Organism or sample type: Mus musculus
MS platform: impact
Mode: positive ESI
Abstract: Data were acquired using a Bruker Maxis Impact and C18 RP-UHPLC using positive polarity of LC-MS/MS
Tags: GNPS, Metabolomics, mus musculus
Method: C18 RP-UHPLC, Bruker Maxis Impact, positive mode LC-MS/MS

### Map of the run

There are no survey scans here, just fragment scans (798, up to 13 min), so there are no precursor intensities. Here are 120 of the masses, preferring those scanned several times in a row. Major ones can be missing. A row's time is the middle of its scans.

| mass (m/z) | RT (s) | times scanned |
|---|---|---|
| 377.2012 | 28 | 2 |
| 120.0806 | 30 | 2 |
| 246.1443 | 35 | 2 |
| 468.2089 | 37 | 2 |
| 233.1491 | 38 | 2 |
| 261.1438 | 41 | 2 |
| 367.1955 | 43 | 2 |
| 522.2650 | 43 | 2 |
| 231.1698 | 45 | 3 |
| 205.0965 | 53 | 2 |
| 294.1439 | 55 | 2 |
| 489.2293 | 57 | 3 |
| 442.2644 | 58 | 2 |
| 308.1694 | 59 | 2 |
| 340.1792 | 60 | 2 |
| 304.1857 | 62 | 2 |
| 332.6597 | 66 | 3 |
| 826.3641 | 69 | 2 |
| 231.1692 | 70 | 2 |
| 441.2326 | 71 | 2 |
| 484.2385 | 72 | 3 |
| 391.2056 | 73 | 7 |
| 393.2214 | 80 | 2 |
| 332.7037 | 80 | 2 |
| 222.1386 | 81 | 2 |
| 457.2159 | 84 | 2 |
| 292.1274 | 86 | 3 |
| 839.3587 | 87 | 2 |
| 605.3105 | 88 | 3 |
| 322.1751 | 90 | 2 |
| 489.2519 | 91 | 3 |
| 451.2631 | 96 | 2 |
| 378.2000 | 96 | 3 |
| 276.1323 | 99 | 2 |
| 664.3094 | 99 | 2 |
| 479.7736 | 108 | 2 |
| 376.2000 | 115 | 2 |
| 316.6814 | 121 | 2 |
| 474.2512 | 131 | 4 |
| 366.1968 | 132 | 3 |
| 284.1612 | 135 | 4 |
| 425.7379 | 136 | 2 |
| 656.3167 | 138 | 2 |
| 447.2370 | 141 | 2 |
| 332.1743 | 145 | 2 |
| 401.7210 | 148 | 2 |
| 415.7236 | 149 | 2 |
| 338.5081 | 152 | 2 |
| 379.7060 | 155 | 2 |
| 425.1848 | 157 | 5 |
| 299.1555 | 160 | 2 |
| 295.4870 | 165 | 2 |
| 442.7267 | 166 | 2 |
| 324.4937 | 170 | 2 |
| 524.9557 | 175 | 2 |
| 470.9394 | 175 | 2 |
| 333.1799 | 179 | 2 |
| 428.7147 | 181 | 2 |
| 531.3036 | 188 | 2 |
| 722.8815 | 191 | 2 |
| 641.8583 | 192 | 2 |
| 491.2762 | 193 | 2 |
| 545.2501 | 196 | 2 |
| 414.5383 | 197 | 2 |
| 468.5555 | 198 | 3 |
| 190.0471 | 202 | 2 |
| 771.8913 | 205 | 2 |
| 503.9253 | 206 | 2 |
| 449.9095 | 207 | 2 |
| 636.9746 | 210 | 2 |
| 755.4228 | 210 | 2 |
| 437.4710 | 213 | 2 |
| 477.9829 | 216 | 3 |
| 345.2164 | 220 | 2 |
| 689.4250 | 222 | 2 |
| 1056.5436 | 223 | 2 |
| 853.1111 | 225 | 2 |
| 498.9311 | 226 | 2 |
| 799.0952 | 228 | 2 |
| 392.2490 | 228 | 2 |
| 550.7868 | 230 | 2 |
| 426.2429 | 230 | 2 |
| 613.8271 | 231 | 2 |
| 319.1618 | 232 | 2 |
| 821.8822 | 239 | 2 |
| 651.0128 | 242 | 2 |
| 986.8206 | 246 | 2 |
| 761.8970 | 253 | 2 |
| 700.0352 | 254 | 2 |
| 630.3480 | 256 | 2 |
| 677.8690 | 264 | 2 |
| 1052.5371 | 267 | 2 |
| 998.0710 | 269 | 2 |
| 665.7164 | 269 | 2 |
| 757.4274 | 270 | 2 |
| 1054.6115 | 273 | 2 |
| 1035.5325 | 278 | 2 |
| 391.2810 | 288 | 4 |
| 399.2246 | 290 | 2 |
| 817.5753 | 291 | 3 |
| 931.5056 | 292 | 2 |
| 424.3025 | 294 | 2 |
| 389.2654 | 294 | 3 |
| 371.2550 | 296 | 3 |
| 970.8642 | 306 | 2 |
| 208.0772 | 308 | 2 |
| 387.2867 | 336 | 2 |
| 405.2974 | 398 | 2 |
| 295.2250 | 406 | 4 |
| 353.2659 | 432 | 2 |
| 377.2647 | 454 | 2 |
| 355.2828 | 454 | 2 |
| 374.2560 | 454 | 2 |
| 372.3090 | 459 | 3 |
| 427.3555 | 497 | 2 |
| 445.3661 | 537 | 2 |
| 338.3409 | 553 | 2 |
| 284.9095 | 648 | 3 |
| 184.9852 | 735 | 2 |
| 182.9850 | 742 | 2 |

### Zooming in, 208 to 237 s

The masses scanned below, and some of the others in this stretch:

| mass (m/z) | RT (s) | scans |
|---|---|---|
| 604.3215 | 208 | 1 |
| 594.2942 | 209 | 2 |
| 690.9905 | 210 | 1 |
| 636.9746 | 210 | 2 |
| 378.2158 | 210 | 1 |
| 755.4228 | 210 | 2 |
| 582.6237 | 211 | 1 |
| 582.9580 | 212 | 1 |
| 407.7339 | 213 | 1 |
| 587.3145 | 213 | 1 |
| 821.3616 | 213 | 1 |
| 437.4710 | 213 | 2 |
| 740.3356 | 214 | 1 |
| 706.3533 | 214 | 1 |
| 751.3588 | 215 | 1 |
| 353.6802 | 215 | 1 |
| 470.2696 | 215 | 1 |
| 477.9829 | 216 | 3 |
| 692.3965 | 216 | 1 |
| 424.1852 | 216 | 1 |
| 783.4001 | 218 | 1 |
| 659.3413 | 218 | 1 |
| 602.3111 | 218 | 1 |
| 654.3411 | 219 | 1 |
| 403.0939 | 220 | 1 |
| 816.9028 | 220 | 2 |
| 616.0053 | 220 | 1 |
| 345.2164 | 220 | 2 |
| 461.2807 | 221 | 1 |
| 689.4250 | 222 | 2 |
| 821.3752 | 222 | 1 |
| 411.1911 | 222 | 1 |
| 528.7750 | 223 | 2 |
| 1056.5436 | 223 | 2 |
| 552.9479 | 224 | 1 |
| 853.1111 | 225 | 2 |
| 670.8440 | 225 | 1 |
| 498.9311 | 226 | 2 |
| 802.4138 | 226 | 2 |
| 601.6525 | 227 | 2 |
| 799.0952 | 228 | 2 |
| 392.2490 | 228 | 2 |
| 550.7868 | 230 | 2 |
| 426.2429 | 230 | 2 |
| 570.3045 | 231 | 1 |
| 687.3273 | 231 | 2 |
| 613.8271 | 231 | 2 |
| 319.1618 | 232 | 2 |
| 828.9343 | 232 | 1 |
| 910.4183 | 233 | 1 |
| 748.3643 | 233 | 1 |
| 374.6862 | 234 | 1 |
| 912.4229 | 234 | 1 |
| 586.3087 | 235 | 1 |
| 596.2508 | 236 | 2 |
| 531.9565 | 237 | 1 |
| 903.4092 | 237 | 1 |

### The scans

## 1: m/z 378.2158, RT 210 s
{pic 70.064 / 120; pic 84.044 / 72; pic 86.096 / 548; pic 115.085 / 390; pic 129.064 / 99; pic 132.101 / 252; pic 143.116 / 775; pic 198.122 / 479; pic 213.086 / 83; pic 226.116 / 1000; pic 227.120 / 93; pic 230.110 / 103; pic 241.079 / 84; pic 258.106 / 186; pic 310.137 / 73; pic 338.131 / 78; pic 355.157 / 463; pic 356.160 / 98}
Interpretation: Fragments with one fitting formula: 115.085 C5H11N2O+, 86.096 C5H12N+, 70.064 C4H8N+. Often a marker: 86.096 (leucine or isoleucine immonium); isomers are possible. No formula scored well. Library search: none.

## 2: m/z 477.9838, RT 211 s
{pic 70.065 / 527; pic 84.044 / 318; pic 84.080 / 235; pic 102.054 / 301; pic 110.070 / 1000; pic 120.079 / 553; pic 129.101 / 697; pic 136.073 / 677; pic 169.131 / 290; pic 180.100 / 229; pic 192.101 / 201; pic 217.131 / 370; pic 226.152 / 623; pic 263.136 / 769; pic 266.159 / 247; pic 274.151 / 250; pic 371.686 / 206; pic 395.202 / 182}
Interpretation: Fragments with one fitting formula: 102.054 C4H8NO2+, 84.080 C5H10N+, 70.065 C4H8N+. Often a marker: 84.080 (lysine or pipecolate immonium), 70.065 (proline immonium); isomers are possible. No formula scored well. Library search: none.

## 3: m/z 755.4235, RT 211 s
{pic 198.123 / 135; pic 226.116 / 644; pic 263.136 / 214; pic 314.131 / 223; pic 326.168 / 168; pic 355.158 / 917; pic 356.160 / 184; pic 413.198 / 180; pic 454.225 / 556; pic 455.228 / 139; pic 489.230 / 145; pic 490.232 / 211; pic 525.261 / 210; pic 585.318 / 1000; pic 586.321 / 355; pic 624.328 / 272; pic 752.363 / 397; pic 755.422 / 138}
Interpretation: Likely formula C34H58N8O11 ([M+H]+, ion C34H59N8O11+). Confidence 0.86.
Peaks:
198.123 C9H16N3O2+
226.116 C10H16N3O3+
490.232 C21H36N3O10+
755.422 precursor

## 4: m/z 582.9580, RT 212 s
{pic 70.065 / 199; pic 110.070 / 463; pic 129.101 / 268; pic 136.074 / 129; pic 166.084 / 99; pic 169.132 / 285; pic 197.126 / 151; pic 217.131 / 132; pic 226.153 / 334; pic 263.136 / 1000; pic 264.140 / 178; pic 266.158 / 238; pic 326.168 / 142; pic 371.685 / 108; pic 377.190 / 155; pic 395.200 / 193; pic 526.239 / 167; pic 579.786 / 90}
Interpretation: Fragments with one fitting formula: 70.065 C4H8N+. Often a marker: 70.065 (proline immonium); isomers are possible. No formula scored well. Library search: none.

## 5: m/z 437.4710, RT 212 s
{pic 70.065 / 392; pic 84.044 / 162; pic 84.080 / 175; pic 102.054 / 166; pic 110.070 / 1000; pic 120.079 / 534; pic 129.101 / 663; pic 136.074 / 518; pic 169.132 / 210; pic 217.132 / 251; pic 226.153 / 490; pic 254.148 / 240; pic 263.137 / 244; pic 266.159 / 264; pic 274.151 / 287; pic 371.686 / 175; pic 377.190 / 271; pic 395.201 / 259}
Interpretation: Fragments with one fitting formula: 102.054 C4H8NO2+, 84.080 C5H10N+, 84.044 C4H6NO+, 70.065 C4H8N+. Often a marker: 84.080 (lysine or pipecolate immonium), 84.044 (glutamate or glutamine fragment), 70.065 (proline immonium); isomers are possible. No formula scored well. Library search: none.

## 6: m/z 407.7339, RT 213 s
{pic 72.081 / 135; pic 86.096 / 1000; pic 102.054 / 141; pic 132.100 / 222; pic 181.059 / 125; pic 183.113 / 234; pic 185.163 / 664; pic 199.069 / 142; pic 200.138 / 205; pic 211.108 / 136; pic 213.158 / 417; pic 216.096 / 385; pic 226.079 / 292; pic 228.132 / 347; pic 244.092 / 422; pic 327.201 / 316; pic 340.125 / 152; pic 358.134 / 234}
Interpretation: Fragments with one fitting formula: 102.054 C4H8NO2+, 86.096 C5H12N+, 72.081 C4H10N+. Often a marker: 86.096 (leucine or isoleucine immonium); isomers are possible. No formula scored well. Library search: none.

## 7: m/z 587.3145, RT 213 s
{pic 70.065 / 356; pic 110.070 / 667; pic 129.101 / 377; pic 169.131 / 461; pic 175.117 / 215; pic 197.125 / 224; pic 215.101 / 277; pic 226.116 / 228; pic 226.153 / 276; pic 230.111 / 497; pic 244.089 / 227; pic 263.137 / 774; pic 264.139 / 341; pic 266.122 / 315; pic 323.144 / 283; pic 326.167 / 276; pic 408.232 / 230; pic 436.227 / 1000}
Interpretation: Fragments with one fitting formula: 70.065 C4H8N+. Often a marker: 70.065 (proline immonium); isomers are possible. No formula scored well. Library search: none.

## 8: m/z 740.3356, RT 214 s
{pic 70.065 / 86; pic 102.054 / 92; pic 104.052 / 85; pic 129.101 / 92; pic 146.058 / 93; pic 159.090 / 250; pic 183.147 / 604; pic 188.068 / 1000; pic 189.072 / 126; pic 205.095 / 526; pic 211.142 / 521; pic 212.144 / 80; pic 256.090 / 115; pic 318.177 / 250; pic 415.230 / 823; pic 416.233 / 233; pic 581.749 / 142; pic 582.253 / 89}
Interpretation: Fragments with one fitting formula: 102.054 C4H8NO2+, 70.065 C4H8N+. No formula scored well. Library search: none.

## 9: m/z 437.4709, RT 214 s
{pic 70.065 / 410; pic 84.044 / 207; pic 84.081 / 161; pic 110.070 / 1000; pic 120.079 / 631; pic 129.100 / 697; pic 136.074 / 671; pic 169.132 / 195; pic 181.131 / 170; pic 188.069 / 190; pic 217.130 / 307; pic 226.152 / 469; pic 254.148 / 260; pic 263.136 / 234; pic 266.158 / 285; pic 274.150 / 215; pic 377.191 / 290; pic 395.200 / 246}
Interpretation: Fragments with one fitting formula: 84.081 C5H10N+, 70.065 C4H8N+. Often a marker: 84.081 (lysine or pipecolate immonium), 70.065 (proline immonium); isomers are possible. No formula scored well. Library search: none.

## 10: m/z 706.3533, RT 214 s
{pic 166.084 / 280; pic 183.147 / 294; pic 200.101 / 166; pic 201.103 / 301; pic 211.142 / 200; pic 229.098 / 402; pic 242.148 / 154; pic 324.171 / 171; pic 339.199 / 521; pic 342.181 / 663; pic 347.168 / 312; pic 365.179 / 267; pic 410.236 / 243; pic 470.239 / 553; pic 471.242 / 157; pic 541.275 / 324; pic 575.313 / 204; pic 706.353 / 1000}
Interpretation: Candidate ion formulas, none certain: C32H56N3O12S+ 0.10. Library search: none.

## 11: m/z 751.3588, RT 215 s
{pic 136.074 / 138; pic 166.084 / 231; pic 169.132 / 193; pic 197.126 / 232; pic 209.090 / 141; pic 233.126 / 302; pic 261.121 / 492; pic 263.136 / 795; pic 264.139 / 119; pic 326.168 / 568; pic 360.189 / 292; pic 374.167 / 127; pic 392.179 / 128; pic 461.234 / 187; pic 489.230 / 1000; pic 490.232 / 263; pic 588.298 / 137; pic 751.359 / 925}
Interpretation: Likely CC(C)C(NC(=O)C1CCCN1C(=O)C(N)Cc1ccc(O)cc1)C(=O)NC(CCC(=O)O)C(=O)N1CCCC1C(=O)NC(Cc1ccccc1)C(=O)O or a close isomer (C38H50N6O10, [M+H]+). Confidence 0.78. Class: Carboxylic acids and derivatives.
Peaks:
136.074 C8H10NO+
166.084 C9H12NO2+
169.132 C9H17N2O+
197.126 C10H17N2O2+
209.090 C10H13N2O3+
233.126 C13H17N2O2+
261.121 C14H17N2O3+
263.136 C14H19N2O3+
751.359 precursor

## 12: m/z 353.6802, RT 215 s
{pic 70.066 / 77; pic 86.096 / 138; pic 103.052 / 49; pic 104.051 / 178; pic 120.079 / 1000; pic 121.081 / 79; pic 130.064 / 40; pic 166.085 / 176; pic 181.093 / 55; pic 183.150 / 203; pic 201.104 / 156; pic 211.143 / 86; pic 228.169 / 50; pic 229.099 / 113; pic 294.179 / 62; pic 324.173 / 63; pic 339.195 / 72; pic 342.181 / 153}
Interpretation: Fragments with one fitting formula: 86.096 C5H12N+, 70.066 C4H8N+. No formula scored well. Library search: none.

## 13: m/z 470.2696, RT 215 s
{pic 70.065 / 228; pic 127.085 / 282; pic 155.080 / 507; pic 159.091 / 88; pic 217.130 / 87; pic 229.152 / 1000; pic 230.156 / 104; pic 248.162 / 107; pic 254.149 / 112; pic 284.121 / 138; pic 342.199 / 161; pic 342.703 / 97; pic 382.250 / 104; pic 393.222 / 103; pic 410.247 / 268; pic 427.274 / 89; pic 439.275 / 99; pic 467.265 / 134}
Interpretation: Mass differences fit C2H4O2 to 410.247. Fragments with one fitting formula: 70.065 C4H8N+. Often a marker: 70.065 (proline immonium); isomers are possible. No formula scored well. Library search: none.

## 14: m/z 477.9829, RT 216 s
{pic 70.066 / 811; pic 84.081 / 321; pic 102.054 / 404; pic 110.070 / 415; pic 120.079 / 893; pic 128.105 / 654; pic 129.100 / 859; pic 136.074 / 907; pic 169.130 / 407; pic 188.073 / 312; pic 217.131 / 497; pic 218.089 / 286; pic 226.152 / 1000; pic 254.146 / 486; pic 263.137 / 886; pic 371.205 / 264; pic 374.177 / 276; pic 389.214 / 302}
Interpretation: Fragments with one fitting formula: 102.054 C4H8NO2+, 84.081 C5H10N+, 70.066 C4H8N+. Often a marker: 84.081 (lysine or pipecolate immonium), 70.066 (proline immonium); isomers are possible. No formula scored well. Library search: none.

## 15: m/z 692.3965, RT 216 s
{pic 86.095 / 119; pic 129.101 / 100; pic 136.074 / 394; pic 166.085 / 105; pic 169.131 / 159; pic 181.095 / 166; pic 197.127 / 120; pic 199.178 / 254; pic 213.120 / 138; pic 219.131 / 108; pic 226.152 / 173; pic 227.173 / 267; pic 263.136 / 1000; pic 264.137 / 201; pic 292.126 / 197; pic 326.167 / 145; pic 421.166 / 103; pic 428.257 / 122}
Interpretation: Tentative composition C33H54N7O9+. This spectrum alone may not be enough to confirm it. Confidence 0.54.
Peaks:
86.095 C5H12N+
129.101 C6H13N2O+
166.085 C9H12NO2+
181.095 C9H13N2O2+
197.127 C10H17N2O2+
199.178 C11H23N2O+
227.173 C12H23N2O2+
263.136 C14H19N2O3+

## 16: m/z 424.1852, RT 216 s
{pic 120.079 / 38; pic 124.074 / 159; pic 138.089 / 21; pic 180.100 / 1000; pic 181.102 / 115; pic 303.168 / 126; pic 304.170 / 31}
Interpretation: Tentative composition C21H27N3NaO5+. This ion alone may not settle the call. Confidence 0.54.
Peaks:
124.074 C7H10NO+

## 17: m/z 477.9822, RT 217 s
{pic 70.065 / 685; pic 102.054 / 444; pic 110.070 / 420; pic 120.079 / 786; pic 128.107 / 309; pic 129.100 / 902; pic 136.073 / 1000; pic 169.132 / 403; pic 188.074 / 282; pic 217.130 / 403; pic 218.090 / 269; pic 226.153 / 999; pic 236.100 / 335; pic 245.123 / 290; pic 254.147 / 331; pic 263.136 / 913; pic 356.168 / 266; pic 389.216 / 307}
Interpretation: Fragments with one fitting formula: 102.054 C4H8NO2+, 70.065 C4H8N+. Often a marker: 70.065 (proline immonium); isomers are possible. No formula scored well. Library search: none.

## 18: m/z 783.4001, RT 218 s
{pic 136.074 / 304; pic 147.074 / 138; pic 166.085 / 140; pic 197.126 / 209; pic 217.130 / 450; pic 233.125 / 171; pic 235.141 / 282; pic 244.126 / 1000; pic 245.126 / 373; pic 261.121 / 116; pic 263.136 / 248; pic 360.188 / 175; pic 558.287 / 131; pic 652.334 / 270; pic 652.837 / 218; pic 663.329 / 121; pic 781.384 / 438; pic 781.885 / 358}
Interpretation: Fragments with one fitting formula: 147.074 C5H11N2O3+. No formula scored well. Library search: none.

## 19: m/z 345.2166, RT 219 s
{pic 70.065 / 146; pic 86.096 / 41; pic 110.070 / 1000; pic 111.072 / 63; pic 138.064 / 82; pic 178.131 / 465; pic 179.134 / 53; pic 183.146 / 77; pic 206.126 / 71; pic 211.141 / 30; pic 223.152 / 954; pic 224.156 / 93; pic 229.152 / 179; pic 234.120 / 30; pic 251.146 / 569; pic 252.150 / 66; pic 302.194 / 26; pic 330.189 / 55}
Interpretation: Probably not a sample metabolite as such: magnesium adduct ion, MgC13H34N2O5Na+. Confidence 0.51.

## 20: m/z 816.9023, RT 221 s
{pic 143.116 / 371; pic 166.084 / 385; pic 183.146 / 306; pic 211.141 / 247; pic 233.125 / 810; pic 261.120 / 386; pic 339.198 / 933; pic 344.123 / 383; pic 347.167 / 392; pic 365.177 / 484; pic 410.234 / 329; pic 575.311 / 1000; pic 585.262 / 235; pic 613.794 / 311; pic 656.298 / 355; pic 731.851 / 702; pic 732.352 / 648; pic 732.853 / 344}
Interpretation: No formula scored well. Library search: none.

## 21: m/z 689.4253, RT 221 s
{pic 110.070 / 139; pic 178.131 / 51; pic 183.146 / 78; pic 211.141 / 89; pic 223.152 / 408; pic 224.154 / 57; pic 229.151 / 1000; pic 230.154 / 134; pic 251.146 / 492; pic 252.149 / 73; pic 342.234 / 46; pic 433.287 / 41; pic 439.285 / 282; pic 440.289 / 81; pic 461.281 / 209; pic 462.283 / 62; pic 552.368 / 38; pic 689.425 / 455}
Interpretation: Likely formula C34H56N8O7 ([M+H]+, ion C34H57N8O7+). Confidence 0.98.
Peaks:
110.070 C5H8N3+
178.131 C10H16N3+
689.425 precursor
Ranked candidates for C34H56N8O7 [M+H]+:
CC(C)CC(NC(=O)C1CCCN1C(=O)C(CC(C)C)NC(=O)C1CCCN1C(=O)C(CC(C)C)NC(=O)C(N)Cc1cnc[nH]1)C(=O)O: 28%
not listed: 72%

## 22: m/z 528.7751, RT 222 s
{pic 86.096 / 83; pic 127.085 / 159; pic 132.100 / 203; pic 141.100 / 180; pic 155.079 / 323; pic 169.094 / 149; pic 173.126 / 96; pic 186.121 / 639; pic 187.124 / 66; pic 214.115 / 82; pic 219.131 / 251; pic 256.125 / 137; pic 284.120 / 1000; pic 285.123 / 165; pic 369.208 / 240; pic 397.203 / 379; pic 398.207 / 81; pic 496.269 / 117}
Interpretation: Fragments with one fitting formula: 86.096 C5H12N+. No formula scored well. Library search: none.

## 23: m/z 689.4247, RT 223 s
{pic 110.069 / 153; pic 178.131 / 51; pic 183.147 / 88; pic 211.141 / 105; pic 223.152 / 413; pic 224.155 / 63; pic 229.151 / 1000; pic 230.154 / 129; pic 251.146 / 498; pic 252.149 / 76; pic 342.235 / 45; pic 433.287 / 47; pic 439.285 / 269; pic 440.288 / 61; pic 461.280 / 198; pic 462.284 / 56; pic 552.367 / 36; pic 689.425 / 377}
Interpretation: Likely formula C34H56N8O7 ([M+H]+, ion C34H57N8O7+). Confidence 0.98.
Peaks:
110.069 C5H8N3+
178.131 C10H16N3+
183.147 C10H19N2O+
689.425 precursor
Ranked candidates for C34H56N8O7 [M+H]+:
CC(C)CC(NC(=O)C1CCCN1C(=O)C(CC(C)C)NC(=O)C1CCCN1C(=O)C(CC(C)C)NC(=O)C(N)Cc1cnc[nH]1)C(=O)O: 28%
not listed: 72%

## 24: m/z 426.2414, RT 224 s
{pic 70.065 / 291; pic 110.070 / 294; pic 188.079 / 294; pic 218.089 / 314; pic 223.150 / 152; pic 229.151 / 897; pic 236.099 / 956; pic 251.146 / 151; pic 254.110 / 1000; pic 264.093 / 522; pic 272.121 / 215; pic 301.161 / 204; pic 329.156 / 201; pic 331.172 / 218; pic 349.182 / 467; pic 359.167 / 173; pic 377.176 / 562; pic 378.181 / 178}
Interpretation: Fragments with one fitting formula: 70.065 C4H8N+. Often a marker: 70.065 (proline immonium); isomers are possible. No formula scored well. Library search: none.

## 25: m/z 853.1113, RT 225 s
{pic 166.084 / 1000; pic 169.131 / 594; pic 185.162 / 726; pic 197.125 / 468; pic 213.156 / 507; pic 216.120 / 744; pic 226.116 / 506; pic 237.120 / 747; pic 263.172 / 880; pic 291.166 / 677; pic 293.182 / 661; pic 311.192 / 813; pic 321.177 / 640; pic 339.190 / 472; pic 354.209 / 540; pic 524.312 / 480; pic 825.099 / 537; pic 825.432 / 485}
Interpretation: No formula scored well. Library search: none.

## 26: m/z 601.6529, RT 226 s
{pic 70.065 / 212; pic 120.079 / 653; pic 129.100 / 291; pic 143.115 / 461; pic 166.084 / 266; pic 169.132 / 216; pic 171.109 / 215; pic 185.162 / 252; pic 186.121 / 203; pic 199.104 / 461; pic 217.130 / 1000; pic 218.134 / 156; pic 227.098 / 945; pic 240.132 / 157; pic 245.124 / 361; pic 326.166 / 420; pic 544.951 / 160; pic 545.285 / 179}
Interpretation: Fragments with one fitting formula: 70.065 C4H8N+. Often a marker: 70.065 (proline immonium); isomers are possible. No formula scored well. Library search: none.

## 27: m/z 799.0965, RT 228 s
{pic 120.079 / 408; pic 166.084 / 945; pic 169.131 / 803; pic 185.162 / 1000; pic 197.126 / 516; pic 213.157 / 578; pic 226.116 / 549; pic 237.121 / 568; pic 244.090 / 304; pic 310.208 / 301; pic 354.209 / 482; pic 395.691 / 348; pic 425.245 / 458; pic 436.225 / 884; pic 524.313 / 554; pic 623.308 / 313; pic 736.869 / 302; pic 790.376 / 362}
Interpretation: No formula scored well. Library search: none.

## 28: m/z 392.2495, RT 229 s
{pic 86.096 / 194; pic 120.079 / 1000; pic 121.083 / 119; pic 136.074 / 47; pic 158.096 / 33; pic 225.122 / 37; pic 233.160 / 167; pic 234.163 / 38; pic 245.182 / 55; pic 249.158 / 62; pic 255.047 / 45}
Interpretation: Tentatively Phe-Leu-Ile, CCC(C)C(NC(=O)C(CC(C)C)NC(=O)C(N)Cc1ccccc1)C(=O)O or a related isomer (C21H33N3O4, [M+H]+). Confidence 0.52. Class: Polypeptides.
Peaks:
86.096 C5H12N+
120.079 C8H10N+
136.074 C8H10NO+
245.182 C12H25N2O3+
249.158 C14H21N2O2+

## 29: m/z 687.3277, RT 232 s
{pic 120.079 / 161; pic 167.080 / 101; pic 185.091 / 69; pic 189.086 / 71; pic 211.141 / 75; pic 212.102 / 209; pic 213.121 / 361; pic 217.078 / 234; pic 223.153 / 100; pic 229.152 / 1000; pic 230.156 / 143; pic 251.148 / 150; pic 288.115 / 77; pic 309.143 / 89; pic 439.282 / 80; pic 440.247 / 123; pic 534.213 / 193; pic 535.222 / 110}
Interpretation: No formula scored well. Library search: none.

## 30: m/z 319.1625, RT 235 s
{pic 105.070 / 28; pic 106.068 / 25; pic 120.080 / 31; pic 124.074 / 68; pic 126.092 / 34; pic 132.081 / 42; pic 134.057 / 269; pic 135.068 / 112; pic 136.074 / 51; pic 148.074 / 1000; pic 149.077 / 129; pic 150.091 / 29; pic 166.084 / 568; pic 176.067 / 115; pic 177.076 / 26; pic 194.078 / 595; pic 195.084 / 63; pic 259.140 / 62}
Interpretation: Likely formula C17H22N2O4 ([M+H]+, ion C17H23N2O4+). Confidence 0.88.
Peaks:
124.074 C7H10NO+
132.081 C9H10N+
148.074 C9H10NO+
166.084 C9H12NO2+
194.078 C10H12NO3+
259.140 C15H19N2O2+

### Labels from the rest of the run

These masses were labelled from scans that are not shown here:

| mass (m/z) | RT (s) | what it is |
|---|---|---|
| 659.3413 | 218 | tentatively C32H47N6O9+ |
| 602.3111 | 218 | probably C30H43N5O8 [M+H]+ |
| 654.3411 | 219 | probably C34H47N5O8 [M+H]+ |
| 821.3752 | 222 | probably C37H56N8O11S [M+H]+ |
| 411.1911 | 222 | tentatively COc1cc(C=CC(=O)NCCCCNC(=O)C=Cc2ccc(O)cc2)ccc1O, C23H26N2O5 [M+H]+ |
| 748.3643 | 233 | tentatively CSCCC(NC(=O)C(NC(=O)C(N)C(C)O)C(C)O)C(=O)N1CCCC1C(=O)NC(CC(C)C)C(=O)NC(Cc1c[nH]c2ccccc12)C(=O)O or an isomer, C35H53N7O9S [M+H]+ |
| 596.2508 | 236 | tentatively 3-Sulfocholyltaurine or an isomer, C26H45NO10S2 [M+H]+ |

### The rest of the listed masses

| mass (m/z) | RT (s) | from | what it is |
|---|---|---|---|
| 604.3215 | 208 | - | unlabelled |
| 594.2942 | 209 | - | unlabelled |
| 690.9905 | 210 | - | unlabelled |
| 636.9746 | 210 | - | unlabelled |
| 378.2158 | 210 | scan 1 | unlabelled |
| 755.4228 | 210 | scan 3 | probably C34H58N8O11 [M+H]+ |
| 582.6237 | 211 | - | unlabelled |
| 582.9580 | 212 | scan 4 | unlabelled |
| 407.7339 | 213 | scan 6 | unlabelled |
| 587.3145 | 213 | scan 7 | unlabelled |
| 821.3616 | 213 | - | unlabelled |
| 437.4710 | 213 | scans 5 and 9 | unlabelled |
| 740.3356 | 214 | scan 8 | unlabelled |
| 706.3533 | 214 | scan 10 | unlabelled |
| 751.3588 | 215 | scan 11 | likely CC(C)C(NC(=O)C1CCCN1C(=O)C(N)Cc1ccc(O)cc1)C(=O)NC(CCC(=O)O)C(=O)N1CCCC1C(=O)NC(Cc1ccccc1)C(=O)O or an isomer, C38H50N6O10 [M+H]+ |
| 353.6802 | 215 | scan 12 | unlabelled |
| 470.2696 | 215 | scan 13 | unlabelled |
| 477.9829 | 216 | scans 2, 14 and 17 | unlabelled |
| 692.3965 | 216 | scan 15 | tentatively C33H54N7O9+ |
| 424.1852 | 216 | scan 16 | tentatively C21H27N3NaO5+ |
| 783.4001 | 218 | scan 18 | unlabelled |
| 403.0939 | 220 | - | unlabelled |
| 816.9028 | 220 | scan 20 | unlabelled |
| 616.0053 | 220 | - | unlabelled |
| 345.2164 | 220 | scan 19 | probably a magnesium adduct ion |
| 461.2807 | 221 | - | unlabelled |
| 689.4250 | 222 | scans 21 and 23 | probably C34H56N8O7 [M+H]+ |
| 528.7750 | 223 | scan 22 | unlabelled |
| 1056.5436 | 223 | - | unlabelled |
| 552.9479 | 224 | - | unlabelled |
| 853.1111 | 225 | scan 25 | unlabelled |
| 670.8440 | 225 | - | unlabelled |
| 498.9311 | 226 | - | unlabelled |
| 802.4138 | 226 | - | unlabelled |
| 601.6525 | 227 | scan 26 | unlabelled |
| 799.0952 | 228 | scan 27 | unlabelled |
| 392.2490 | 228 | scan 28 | tentatively Phe-Leu-Ile or an isomer, C21H33N3O4 [M+H]+ |
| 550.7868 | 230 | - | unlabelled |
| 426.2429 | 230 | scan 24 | unlabelled |
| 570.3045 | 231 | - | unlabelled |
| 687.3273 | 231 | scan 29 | unlabelled |
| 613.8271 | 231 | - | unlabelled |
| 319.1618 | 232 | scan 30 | probably C17H22N2O4 [M+H]+ |
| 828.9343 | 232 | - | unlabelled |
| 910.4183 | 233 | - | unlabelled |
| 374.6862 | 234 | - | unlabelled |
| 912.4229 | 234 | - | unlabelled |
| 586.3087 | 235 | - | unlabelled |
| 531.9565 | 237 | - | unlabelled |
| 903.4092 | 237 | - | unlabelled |